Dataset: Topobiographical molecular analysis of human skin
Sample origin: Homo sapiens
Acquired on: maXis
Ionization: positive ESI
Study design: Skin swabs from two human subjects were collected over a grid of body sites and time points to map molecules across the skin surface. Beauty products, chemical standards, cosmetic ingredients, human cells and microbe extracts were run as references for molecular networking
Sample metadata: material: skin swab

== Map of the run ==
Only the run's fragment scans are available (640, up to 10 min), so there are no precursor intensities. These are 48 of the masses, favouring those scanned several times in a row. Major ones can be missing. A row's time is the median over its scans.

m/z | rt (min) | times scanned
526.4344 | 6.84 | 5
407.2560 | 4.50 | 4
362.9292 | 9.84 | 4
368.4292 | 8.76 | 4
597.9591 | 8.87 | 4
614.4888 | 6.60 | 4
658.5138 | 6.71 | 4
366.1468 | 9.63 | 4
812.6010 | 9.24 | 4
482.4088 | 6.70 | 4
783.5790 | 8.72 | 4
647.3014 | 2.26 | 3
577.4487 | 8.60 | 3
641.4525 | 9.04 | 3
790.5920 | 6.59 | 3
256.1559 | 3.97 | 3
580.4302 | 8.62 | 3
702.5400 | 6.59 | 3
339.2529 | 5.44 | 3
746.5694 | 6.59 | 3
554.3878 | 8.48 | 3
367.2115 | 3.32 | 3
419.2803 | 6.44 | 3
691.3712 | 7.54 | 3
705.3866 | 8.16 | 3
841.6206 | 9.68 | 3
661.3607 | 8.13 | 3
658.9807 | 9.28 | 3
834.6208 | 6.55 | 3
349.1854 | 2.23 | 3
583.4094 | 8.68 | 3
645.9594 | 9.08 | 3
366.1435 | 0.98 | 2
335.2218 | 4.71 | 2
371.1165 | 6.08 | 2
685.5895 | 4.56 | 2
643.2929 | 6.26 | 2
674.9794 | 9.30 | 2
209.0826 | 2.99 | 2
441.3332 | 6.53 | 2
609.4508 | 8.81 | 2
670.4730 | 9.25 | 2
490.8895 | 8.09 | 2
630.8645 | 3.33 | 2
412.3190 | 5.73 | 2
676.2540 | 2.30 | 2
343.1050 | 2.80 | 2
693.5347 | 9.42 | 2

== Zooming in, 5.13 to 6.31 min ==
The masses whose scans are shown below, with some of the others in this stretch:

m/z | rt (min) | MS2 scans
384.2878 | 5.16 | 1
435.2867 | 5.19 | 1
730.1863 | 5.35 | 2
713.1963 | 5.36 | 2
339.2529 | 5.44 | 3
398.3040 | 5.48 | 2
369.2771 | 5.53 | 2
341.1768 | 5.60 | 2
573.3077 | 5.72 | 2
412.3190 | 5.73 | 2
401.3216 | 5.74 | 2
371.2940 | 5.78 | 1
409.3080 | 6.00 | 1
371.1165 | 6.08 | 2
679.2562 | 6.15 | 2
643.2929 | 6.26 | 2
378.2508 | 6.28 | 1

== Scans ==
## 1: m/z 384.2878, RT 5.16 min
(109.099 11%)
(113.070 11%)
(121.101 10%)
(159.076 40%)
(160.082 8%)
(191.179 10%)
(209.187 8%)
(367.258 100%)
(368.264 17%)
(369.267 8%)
A weak lead: FA 14:1 amide of citrulline, C20H37N3O4, [M+H]+.
Peak formulas, by exact mass: 367.258 = C20H35N2O4+ (NH3 lost); 191.179 = C14H23+; 159.076 = C6H11N2O3+; 121.101 = C9H13+; 113.070 = C5H9N2O+; 109.099 = C8H13+

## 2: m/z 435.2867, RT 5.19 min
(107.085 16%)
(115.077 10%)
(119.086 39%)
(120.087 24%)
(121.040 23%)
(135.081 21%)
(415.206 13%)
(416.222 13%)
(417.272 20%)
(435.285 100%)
Best ion formula, uncertain: C24H39N2O5+.
Peak formulas, by exact mass: 435.285 = precursor; 417.272 = C24H37N2O4+ (H2O lost); 135.081 = C9H11O+; 121.040 = C6H5N2O+; 119.086 = C9H11+; 107.085 = C8H11+

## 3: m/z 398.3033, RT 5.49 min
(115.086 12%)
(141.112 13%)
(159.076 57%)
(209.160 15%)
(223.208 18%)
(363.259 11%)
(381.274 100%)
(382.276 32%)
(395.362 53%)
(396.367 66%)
Best ion formula, uncertain: C21H40N3O4+.

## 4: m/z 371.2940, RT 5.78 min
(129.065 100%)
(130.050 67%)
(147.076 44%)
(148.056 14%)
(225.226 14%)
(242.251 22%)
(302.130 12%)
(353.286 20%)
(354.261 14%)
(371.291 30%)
Best ion formula, uncertain: C20H39N2O4+.
Peak formulas, by exact mass: 371.291 = precursor; 354.261 = C20H36NO4+ (NH3 lost); 147.076 = C5H11N2O3+; 130.050 = C5H8NO3+; 129.065 = C5H9N2O2+

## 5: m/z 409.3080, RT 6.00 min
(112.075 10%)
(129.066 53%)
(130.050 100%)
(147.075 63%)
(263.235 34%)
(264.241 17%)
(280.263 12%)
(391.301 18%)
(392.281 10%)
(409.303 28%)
Ion C23H41N2O4+, likely [M+H]+ of C23H40N2O4; structure open.
Peak formulas, by exact mass: 409.303 = precursor; 392.281 = C23H38NO4+ (NH3 lost); 280.263 = C18H34NO+; 263.235 = C18H31O+; 147.075 = C5H11N2O3+; 130.050 = C5H8NO3+; 129.066 = C5H9N2O2+; 112.075 = C6H10NO+

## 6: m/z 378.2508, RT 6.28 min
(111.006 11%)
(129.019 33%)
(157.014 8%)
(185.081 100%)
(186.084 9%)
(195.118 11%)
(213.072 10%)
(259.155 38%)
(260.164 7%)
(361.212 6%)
Tentatively Tributyl citrate, CCCCOC(=O)CC(O)(CC(=O)OCCCC)C(=O)OCCCC (C18H32O7, [M+NH4]+).
Possible structures for C18H32O7 [M+NH4]+ (probability): 66% Tributyl citrate, CCCCOC(=O)CC(O)(CC(=O)OCCCC)C(=O)OCCCC; 8% dibutyl 2-(1-butylperoxyethenyl)-2-hydroxybutanedioate, C=C(OOCCCC)C(O)(CC(=O)OCCCC)C(=O)OCCCC; 7% tris(2-methylpropyl) 2-hydroxypropane-1,2,3-tricarboxylate, CC(C)COC(=O)CC(O)(CC(=O)OCC(C)C)C(=O)OCC(C)C; 4% CCCCOC(=O)CC(O)(CC(=O)OCC(C)C)C(=O)OCCCC; 3% tributyl 1-hydroxypropane-1,2,3-tricarboxylate, CCCCOC(=O)CC(C(=O)OCCCC)C(O)C(=O)OCCCC; 12% something else
Peak formulas, by exact mass: 260.164 = C16H22NO2+; 259.155 = C13H23O5+; 185.081 = C9H13O4+; 129.019 = C5H5O4+; 111.006 = C5H3O3+

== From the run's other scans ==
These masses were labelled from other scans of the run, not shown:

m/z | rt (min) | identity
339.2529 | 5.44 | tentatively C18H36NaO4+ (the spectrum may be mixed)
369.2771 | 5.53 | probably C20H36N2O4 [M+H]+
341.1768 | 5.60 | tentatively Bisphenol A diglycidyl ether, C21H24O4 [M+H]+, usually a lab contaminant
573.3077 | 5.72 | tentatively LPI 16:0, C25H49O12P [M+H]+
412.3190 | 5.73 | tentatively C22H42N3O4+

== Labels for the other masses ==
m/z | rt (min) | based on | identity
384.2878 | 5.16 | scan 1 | tentatively FA 14:1 amide of citrulline, C20H37N3O4 [M+H]+
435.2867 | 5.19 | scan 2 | tentatively C24H39N2O5+
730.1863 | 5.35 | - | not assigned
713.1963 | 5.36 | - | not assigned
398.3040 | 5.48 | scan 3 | tentatively C21H40N3O4+
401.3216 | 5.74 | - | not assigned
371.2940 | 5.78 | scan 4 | tentatively C20H39N2O4+
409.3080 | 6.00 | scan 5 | probably C23H40N2O4 [M+H]+
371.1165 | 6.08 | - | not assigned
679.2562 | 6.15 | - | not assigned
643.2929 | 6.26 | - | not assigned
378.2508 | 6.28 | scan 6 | tentatively Tributyl citrate, C18H32O7 [M+NH4]+, usually a lab contaminant